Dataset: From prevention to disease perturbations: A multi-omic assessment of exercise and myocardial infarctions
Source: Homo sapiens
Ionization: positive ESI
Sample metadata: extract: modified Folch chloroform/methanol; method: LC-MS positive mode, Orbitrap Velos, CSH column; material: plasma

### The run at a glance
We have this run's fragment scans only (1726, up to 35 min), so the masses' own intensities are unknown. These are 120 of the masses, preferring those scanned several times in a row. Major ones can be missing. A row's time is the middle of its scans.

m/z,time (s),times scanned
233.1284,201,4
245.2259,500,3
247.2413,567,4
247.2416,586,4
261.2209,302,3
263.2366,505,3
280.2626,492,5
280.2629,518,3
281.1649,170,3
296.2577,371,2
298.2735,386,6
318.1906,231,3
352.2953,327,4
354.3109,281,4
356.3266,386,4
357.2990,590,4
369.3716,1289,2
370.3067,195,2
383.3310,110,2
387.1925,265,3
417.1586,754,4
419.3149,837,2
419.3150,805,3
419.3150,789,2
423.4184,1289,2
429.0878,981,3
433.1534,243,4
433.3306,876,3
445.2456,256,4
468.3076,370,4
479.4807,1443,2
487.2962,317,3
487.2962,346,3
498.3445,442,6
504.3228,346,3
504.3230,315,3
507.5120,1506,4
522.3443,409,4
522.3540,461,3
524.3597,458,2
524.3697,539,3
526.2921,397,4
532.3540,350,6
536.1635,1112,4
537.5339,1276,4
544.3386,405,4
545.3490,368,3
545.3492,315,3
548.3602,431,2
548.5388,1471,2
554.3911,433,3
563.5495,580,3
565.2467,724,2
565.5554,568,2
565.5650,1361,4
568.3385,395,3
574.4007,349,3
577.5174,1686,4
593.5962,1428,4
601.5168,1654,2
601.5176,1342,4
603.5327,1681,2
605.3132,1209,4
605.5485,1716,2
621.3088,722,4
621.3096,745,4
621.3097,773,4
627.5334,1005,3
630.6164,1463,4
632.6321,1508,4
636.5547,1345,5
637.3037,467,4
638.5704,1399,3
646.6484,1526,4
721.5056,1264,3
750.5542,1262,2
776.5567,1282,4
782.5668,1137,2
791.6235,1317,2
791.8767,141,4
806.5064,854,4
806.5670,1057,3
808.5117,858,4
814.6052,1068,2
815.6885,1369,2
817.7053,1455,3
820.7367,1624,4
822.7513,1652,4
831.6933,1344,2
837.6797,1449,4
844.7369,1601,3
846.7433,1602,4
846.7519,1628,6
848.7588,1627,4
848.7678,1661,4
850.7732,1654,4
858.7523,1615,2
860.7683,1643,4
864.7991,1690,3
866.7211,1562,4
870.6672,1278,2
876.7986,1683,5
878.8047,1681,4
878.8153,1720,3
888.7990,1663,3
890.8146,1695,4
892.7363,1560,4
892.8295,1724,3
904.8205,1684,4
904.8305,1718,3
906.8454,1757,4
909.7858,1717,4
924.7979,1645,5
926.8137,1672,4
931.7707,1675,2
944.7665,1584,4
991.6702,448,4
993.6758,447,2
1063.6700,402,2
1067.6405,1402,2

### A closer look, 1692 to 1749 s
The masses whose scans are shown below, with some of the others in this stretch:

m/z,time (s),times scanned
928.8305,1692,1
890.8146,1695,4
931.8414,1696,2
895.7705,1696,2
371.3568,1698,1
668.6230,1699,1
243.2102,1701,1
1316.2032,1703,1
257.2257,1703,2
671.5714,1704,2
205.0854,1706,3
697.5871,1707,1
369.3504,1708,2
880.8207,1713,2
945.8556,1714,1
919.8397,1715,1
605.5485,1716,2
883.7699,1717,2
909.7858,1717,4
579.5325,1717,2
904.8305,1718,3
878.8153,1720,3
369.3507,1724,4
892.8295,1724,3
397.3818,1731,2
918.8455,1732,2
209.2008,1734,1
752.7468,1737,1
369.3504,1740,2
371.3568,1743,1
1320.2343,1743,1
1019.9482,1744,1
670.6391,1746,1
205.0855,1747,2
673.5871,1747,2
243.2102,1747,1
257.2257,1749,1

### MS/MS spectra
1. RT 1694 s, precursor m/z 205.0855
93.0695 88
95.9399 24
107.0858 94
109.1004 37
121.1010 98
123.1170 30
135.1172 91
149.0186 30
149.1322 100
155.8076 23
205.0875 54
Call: Composition C12H13O3+; not identified further.

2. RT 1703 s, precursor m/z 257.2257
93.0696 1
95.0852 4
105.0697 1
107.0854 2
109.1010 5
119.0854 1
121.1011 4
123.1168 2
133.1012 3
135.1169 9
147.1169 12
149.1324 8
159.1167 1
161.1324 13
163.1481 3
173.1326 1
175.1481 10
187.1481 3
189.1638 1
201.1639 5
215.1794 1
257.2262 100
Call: Composition C19H29+; not identified further. Class: Steroids and steroid derivatives.
Peak assignments:
- m/z 257.2262 C19H29+ (precursor)
- m/z 215.1794 C16H23+ (loss of C3H6)
- m/z 201.1639 C15H21+ (loss of C4H8)
- m/z 189.1638 C14H21+ (loss of C5H8)
- m/z 187.1481 C14H19+ (loss of C5H10)
- m/z 175.1481 C13H19+ (loss of C6H10)
- m/z 173.1326 C13H17+ (loss of C6H12)
- m/z 163.1481 C12H19+ (loss of C7H10)
- m/z 161.1324 C12H17+ (loss of C7H12)
- m/z 159.1167 C12H15+ (loss of C7H14)
- m/z 149.1324 C11H17+
- m/z 147.1169 C11H15+
- m/z 135.1169 C10H15+
- m/z 133.1012 C10H13+
- m/z 123.1168 C9H15+
- m/z 121.1011 C9H13+
- m/z 119.0854 C9H11+
- m/z 109.1010 C8H13+
- m/z 107.0854 C8H11+
- m/z 105.0697 C8H9+
- m/z 95.0852 C7H11+
- m/z 93.0696 C7H9+
Chance of each structure:
- Androstane-3,17-diol, CC12CCC3C(CCC4CC(O)CCC43C)C1CCC2O as [M+H-2H2O]+, p=0.13
- CC12CCCC1C1CC=C3CC(O)CCC3(C)C1CC2 as [M+H-H2O]+, p=0.09
- CC12CCCC=C1CCC1C2CCC2(C)C(O)CCC12 as [M+H-H2O]+, p=0.09
- not listed, p=0.69

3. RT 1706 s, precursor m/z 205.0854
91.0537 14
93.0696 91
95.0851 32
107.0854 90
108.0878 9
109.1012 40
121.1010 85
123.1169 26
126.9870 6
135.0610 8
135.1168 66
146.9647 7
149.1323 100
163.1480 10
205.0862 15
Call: Composition C12H13O3+; not identified further.
Peak assignments:
- m/z 205.0862 C12H13O3+ (precursor)
- m/z 121.1010 C9H13+ (loss of C3O3)
- m/z 107.0854 C8H11+ (loss of C4H2O3)
- m/z 93.0696 C7H9+
- m/z 91.0537 C7H7+

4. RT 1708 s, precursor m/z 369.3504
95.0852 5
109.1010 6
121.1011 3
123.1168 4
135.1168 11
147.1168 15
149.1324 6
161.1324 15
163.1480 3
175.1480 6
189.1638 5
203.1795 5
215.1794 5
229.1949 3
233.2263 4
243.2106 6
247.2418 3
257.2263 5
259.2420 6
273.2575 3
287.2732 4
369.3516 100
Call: Composition C27H45+; not identified further.
Peak assignments:
- m/z 369.3516 C27H45+ (precursor)
- m/z 287.2732 C21H35+ (loss of C6H10)
- m/z 273.2575 C20H33+ (loss of C7H12)
- m/z 259.2420 C19H31+
- m/z 257.2263 C19H29+
- m/z 247.2418 C18H31+
- m/z 243.2106 C18H27+
- m/z 233.2263 C17H29+
- m/z 229.1949 C17H25+
- m/z 215.1794 C16H23+
- m/z 203.1795 C15H23+
- m/z 189.1638 C14H21+
- m/z 175.1480 C13H19+
- m/z 163.1480 C12H19+
- m/z 161.1324 C12H17+
- m/z 149.1324 C11H17+
- m/z 147.1168 C11H15+
- m/z 135.1168 C10H15+
- m/z 123.1168 C9H15+
- m/z 121.1011 C9H13+
- m/z 109.1010 C8H13+
- m/z 95.0852 C7H11+

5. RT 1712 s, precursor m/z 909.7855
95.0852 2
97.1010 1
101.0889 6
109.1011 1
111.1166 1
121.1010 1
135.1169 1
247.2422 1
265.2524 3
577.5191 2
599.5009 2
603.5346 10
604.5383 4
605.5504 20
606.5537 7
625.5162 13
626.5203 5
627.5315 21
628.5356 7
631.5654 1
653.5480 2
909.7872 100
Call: C57H106NaO6+; most likely C57H106O6 as [M+Na]+. No structure assigned. Class: Glycerolipids.
Peak assignments:
- m/z 909.7872 C57H106NaO6+ (precursor)
- m/z 653.5480 C41H74NaO4+
- m/z 627.5315 C39H72NaO4+
- m/z 625.5162 C39H70NaO4+
- m/z 265.2524 C18H33O+
- m/z 135.1169 C10H15+
- m/z 109.1011 C8H13+
- m/z 97.1010 C7H13+
- m/z 95.0852 C7H11+

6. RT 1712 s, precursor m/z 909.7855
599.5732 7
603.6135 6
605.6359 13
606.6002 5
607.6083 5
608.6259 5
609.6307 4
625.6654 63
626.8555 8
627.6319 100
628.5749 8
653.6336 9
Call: Composition C57H106NaO6+; not identified further. This scan alone may not settle the call.

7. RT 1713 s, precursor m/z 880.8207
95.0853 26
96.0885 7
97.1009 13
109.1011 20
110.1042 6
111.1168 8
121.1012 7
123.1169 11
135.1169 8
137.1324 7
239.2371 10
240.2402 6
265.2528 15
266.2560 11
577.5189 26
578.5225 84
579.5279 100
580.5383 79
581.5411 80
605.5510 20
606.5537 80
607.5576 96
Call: Best ion formula, uncertain: C55H108NO6+. The selected precursor is its M+2 isotope peak.

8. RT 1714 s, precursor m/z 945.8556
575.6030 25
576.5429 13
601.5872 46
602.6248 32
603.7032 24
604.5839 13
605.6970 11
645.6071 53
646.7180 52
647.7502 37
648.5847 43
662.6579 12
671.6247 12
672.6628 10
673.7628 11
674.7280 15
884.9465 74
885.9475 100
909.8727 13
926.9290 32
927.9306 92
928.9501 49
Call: Best ion formula, uncertain: C59H113N2O6+. This ion alone may not settle the call.

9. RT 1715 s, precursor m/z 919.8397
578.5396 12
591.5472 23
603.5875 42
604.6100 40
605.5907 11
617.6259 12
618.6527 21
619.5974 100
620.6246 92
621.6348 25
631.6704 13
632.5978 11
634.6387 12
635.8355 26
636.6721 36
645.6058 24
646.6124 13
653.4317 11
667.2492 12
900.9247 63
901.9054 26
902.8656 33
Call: Best ion formula, uncertain: C57H111N2O6+. This scan alone may not settle the call.

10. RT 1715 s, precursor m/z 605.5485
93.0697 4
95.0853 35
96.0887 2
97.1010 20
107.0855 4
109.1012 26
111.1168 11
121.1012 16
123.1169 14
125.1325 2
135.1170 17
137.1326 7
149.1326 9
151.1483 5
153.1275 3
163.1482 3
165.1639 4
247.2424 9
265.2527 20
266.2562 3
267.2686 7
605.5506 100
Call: Composition C39H73O4+; not identified further. Class: Glycerolipids.
Peak assignments:
- m/z 605.5506 C39H73O4+ (precursor)
- m/z 267.2686 C18H35O+
- m/z 265.2527 C18H33O+
- m/z 247.2424 C18H31+
- m/z 165.1639 C12H21+
- m/z 163.1482 C12H19+
- m/z 153.1275 C10H17O+
- m/z 151.1483 C11H19+
- m/z 149.1326 C11H17+
- m/z 137.1326 C10H17+
- m/z 135.1170 C10H15+
- m/z 125.1325 C9H17+
- m/z 123.1169 C9H15+
- m/z 121.1012 C9H13+
- m/z 111.1168 C8H15+
- m/z 109.1012 C8H13+
- m/z 107.0855 C8H11+
- m/z 97.1010 C7H13+
- m/z 95.0853 C7H11+
- m/z 93.0697 C7H9+

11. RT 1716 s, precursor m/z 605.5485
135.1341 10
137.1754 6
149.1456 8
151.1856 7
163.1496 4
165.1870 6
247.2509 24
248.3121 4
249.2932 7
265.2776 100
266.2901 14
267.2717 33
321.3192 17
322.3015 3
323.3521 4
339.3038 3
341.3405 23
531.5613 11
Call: Composition C39H73O4+; not identified further. This scan alone may not settle the call.

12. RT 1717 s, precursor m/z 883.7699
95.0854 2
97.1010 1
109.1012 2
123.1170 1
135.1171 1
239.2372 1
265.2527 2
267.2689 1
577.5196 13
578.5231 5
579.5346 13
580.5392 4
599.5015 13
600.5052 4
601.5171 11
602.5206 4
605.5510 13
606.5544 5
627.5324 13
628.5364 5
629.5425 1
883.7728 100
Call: C55H104NaO6+; most likely C55H104O6 as [M+Na]+. No structure assigned.
Peak assignments:
- m/z 883.7728 C55H104NaO6+ (precursor)
- m/z 627.5324 C39H72NaO4+
- m/z 605.5510 C39H73O4+
- m/z 599.5015 C37H68NaO4+
- m/z 577.5196 C37H69O4+
- m/z 267.2689 C18H35O+
- m/z 265.2527 C18H33O+
- m/z 239.2372 C16H31O+
- m/z 135.1171 C10H15+
- m/z 123.1170 C9H15+
- m/z 109.1012 C8H13+
- m/z 97.1010 C7H13+
- m/z 95.0854 C7H11+

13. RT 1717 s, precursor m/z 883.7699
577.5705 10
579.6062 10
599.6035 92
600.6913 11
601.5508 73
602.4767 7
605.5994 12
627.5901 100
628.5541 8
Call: C55H104NaO6+; most likely C55H104O6 as [M+Na]+. No structure assigned. This scan alone may not settle the call.
Peak assignments:
- m/z 627.5901 C39H79O5+
- m/z 601.5508 C38H74NaO3+
- m/z 579.6062 C39H79O2+

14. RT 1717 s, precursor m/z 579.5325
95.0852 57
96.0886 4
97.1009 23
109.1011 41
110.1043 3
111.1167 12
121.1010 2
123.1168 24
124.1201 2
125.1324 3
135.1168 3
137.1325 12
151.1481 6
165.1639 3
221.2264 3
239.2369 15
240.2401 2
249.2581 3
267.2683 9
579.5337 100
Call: Best ion formula, uncertain: C37H71O4+.
Peak assignments:
- m/z 579.5337 C37H71O4+ (precursor)
- m/z 267.2683 C18H35O+
- m/z 249.2581 C18H33+
- m/z 239.2369 C16H31O+
- m/z 221.2264 C16H29+
- m/z 165.1639 C12H21+
- m/z 151.1481 C11H19+
- m/z 137.1325 C10H17+
- m/z 135.1168 C10H15+
- m/z 125.1324 C9H17+
- m/z 123.1168 C9H15+
- m/z 111.1167 C8H15+
- m/z 109.1011 C8H13+
- m/z 97.1009 C7H13+
- m/z 95.0852 C7H11+

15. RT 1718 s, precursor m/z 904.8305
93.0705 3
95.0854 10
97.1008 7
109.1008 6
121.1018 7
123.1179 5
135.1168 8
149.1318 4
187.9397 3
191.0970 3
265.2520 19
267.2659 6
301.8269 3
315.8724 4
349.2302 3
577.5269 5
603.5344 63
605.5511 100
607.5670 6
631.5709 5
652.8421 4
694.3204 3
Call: Appears at about the same time as scan 5, and together they fit one molecule, C57H106O6, as [M+Na]+ there and [M+NH4]+ here. triacylglycerol; TG 54:2; C57H106O6; [M+NH4]+.
Peak assignments:
- m/z 607.5670 C39H75O4+
- m/z 605.5511 C39H73O4+
- m/z 603.5344 C39H71O4+
- m/z 265.2520 C18H33O+
- m/z 149.1318 C11H17+
- m/z 135.1168 C10H15+
- m/z 121.1018 C9H13+
- m/z 109.1008 C8H13+
- m/z 97.1008 C7H13+
- m/z 95.0854 C7H11+

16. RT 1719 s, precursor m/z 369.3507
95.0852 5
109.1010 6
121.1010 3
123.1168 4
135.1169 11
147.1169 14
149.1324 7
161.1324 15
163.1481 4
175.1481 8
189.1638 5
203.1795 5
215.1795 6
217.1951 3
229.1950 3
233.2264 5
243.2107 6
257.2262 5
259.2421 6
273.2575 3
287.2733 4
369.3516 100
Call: Composition C27H45+; not identified further.
Peak assignments:
- m/z 369.3516 C27H45+ (precursor)
- m/z 287.2733 C21H35+ (loss of C6H10)
- m/z 273.2575 C20H33+ (loss of C7H12)
- m/z 259.2421 C19H31+
- m/z 257.2262 C19H29+
- m/z 243.2107 C18H27+
- m/z 233.2264 C17H29+
- m/z 229.1950 C17H25+
- m/z 217.1951 C16H25+
- m/z 215.1795 C16H23+
- m/z 203.1795 C15H23+
- m/z 189.1638 C14H21+
- m/z 175.1481 C13H19+
- m/z 163.1481 C12H19+
- m/z 161.1324 C12H17+
- m/z 149.1324 C11H17+
- m/z 147.1169 C11H15+
- m/z 135.1169 C10H15+
- m/z 123.1168 C9H15+
- m/z 121.1010 C9H13+
- m/z 109.1010 C8H13+
- m/z 95.0852 C7H11+

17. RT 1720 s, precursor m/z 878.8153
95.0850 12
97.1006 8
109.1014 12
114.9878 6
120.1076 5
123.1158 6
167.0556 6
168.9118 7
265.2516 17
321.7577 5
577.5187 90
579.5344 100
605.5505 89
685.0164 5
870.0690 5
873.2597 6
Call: Elutes with scan 12, and the two masses fit one molecule, C55H104O6, as [M+Na]+ there and [M+NH4]+ here. triacylglycerol; TG 52:1; C55H104O6; [M+NH4]+.
Peak assignments:
- m/z 605.5505 C39H73O4+
- m/z 579.5344 C37H71O4+
- m/z 577.5187 C37H69O4+
- m/z 265.2516 C18H33O+
- m/z 167.0556 C5H11O6+
- m/z 123.1158 C9H15+
- m/z 109.1014 C8H13+
- m/z 97.1006 C7H13+
- m/z 95.0850 C7H11+

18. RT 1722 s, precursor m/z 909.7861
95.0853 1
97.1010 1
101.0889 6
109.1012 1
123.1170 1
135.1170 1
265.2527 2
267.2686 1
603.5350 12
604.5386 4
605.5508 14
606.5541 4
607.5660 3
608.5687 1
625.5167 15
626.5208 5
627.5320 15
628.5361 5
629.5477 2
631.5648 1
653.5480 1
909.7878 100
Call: Elutes with scan 15, and the two masses fit one molecule, C57H106O6, as [M+NH4]+ there and [M+Na]+ here. The ion is then C57H106NaO6+.
Peak assignments:
- m/z 909.7878 C57H106NaO6+ (precursor)
- m/z 653.5480 C41H74NaO4+
- m/z 625.5167 C39H70NaO4+
- m/z 605.5508 C39H73O4+
- m/z 603.5350 C39H71O4+
- m/z 267.2686 C18H35O+
- m/z 265.2527 C18H33O+
- m/z 135.1170 C10H15+
- m/z 123.1170 C9H15+
- m/z 109.1012 C8H13+
- m/z 97.1010 C7H13+
- m/z 95.0853 C7H11+

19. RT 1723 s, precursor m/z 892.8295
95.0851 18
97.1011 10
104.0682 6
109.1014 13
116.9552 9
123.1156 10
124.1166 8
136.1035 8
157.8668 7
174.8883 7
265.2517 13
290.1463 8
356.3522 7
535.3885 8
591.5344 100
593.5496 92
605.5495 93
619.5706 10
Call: Level 3: TG 53:1 | C56H106O6 | [M+NH4]+.
Peak assignments:
- m/z 605.5495 C39H73O4+
- m/z 593.5496 C38H73O4+
- m/z 591.5344 C38H71O4+
- m/z 356.3522 C22H46NO2+
- m/z 265.2517 C18H33O+
- m/z 109.1014 C8H13+
- m/z 97.1011 C7H13+
- m/z 95.0851 C7H11+

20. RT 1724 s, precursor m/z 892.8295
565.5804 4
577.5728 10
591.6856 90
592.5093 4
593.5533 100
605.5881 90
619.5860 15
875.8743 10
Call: Best ion formula, uncertain: C56H110NO6+.

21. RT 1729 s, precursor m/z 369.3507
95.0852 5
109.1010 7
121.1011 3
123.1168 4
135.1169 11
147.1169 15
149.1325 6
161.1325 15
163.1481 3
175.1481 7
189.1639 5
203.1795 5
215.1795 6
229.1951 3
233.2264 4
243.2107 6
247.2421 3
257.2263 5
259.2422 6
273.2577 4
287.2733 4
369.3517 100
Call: Composition C27H45+; not identified further. Class: Steroids and steroid derivatives.
Peak assignments:
- m/z 369.3517 C27H45+ (precursor)
- m/z 287.2733 C21H35+ (loss of C6H10)
- m/z 273.2577 C20H33+ (loss of C7H12)
- m/z 259.2422 C19H31+
- m/z 257.2263 C19H29+
- m/z 247.2421 C18H31+
- m/z 243.2107 C18H27+
- m/z 233.2264 C17H29+
- m/z 229.1951 C17H25+
- m/z 215.1795 C16H23+
- m/z 203.1795 C15H23+
- m/z 189.1639 C14H21+
- m/z 175.1481 C13H19+
- m/z 163.1481 C12H19+
- m/z 161.1325 C12H17+
- m/z 149.1325 C11H17+
- m/z 147.1169 C11H15+
- m/z 135.1169 C10H15+
- m/z 123.1168 C9H15+
- m/z 121.1011 C9H13+
- m/z 109.1010 C8H13+
- m/z 95.0852 C7H11+

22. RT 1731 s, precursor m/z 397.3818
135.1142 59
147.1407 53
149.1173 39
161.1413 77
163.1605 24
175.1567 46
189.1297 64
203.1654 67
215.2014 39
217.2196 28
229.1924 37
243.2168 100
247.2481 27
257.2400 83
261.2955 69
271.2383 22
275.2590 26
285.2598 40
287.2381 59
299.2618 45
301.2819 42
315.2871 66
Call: Best ion formula, uncertain: C29H49+. This scan alone may not settle the call. Some main peaks are unassigned, so the spectrum may be mixed.

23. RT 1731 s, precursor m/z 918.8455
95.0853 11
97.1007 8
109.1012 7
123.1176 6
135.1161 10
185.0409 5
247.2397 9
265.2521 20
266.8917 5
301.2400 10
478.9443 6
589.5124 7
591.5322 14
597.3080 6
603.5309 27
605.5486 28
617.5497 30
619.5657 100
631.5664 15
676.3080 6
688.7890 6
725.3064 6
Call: Lipid: TG 55:2 (C58H108O6, [M+NH4]+).
Peak assignments:
- m/z 631.5664 C41H75O4+
- m/z 619.5657 C40H75O4+
- m/z 617.5497 C40H73O4+
- m/z 605.5486 C39H73O4+
- m/z 591.5322 C38H71O4+
- m/z 265.2521 C18H33O+
- m/z 135.1161 C10H15+
- m/z 123.1176 C9H15+
- m/z 109.1012 C8H13+
- m/z 97.1007 C7H13+
- m/z 95.0853 C7H11+

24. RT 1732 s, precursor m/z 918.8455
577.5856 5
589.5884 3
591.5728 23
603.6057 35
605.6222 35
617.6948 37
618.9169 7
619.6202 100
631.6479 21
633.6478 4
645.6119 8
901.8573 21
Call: Composition C58H112NO6+; not identified further.

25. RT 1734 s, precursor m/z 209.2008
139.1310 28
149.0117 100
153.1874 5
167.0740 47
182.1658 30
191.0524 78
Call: Composition C13H25N2+; not identified further. This scan alone may not settle the call. Some main peaks are unassigned, so the spectrum may be mixed.

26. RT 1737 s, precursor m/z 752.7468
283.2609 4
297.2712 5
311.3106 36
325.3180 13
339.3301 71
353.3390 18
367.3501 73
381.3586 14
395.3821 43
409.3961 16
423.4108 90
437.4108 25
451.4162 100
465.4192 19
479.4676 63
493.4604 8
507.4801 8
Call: Best ion formula, uncertain: C48H98NO4+. This scan alone may not settle the call. Some main peaks are unassigned, so the spectrum may be mixed.

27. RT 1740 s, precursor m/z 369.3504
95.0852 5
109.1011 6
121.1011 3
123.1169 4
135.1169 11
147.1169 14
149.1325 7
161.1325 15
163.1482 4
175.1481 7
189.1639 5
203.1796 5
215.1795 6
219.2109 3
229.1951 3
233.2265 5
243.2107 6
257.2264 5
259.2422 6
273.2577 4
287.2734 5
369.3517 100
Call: Composition C27H45+; not identified further. Class: Steroids and steroid derivatives.
Peak assignments:
- m/z 369.3517 C27H45+ (precursor)
- m/z 287.2734 C21H35+ (loss of C6H10)
- m/z 273.2577 C20H33+ (loss of C7H12)
- m/z 259.2422 C19H31+
- m/z 257.2264 C19H29+
- m/z 243.2107 C18H27+
- m/z 233.2265 C17H29+
- m/z 229.1951 C17H25+
- m/z 219.2109 C16H27+
- m/z 215.1795 C16H23+
- m/z 203.1796 C15H23+
- m/z 189.1639 C14H21+
- m/z 175.1481 C13H19+
- m/z 163.1482 C12H19+
- m/z 161.1325 C12H17+
- m/z 149.1325 C11H17+
- m/z 147.1169 C11H15+
- m/z 135.1169 C10H15+
- m/z 123.1169 C9H15+
- m/z 121.1011 C9H13+
- m/z 109.1011 C8H13+
- m/z 95.0852 C7H11+

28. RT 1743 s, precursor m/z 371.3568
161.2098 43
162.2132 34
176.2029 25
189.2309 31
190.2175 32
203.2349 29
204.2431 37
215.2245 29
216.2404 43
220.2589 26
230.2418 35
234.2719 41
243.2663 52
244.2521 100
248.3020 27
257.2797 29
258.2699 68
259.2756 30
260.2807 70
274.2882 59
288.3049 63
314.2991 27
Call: Best ion formula, uncertain: C27H45+. The selected precursor is its M+2 isotope peak.

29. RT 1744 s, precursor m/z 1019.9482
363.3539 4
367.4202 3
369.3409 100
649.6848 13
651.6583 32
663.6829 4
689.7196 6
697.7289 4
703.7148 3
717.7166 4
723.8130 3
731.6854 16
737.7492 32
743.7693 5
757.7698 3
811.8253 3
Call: Best ion formula, uncertain: C72H123O2+. This scan alone may not settle the call. Some main peaks are unassigned, so the spectrum may be mixed.

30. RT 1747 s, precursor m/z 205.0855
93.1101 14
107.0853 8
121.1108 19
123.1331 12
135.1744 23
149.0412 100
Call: Best ion formula, uncertain: C12H13O3+. This scan alone may not settle the call. Some main peaks are unassigned, so the spectrum may be mixed.

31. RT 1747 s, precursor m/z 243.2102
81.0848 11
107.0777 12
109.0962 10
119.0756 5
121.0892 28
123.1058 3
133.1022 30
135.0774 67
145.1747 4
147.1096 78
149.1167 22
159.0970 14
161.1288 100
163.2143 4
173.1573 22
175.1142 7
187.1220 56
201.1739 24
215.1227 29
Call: Composition C18H27+; not identified further. This scan alone may not settle the call. Some main peaks are unassigned, so the spectrum may be mixed.

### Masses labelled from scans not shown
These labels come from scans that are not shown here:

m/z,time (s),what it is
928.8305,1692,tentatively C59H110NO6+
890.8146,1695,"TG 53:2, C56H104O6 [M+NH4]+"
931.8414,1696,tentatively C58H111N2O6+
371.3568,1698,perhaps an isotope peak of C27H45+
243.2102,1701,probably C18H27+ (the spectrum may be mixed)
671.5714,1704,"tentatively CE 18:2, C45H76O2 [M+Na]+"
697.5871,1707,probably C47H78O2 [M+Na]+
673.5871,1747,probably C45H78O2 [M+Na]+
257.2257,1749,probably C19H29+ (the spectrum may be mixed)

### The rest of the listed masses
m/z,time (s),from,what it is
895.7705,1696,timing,probably [M+Na]+ of the molecule that gives 890.8146 (TG 53:2)
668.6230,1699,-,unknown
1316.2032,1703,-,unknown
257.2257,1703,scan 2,C19H29+
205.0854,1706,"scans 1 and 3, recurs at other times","probably C12H13O3+ (perhaps background, or a peak's tail)"
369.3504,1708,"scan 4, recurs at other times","C27H45+ (perhaps background, or a peak's tail)"
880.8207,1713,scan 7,perhaps an isotope peak of C55H108NO6+
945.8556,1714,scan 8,tentatively C59H113N2O6+
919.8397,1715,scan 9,tentatively C57H111N2O6+
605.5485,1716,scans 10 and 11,C39H73O4+
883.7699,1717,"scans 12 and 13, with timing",probably [M+Na]+ of the molecule that gives 878.8153 (TG 52:1)
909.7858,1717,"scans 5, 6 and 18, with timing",probably [M+Na]+ of the molecule that gives 904.8305 (TG 54:2)
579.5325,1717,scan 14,tentatively C37H71O4+
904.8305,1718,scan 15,"TG 54:2, C57H106O6 [M+NH4]+"
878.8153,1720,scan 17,"TG 52:1, C55H104O6 [M+NH4]+"
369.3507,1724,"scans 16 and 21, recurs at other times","C27H45+ (perhaps background, or a peak's tail)"
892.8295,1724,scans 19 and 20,"TG 53:1, C56H106O6 [M+NH4]+"
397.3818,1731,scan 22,tentatively C29H49+ (the spectrum may be mixed)
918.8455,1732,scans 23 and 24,"TG 55:2, C58H108O6 [M+NH4]+"
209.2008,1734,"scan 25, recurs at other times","probably C13H25N2+ (the spectrum may be mixed) (perhaps background, or a peak's tail)"
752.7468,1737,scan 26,tentatively C48H98NO4+ (the spectrum may be mixed)
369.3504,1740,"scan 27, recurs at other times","C27H45+ (perhaps background, or a peak's tail)"
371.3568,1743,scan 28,perhaps an isotope peak of C27H45+
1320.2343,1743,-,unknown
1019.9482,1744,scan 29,tentatively C72H123O2+ (the spectrum may be mixed)
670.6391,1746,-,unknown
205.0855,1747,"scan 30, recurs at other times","tentatively C12H13O3+ (the spectrum may be mixed) (perhaps background, or a peak's tail)"
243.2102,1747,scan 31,probably C18H27+ (the spectrum may be mixed)

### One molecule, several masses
- At 1695 s, 2 masses probably come from one molecule, TG 53:2 (C56H104O6): 890.8146 [M+NH4]+ and 895.7705 [M+Na]+.
- At 1718 s, 2 masses probably come from one molecule, TG 54:2 (C57H106O6): 904.8305 [M+NH4]+ and 909.7858 [M+Na]+.
- At 1720 s, 2 masses probably come from one molecule, TG 52:1 (C55H104O6): 878.8153 [M+NH4]+ and 883.7699 [M+Na]+.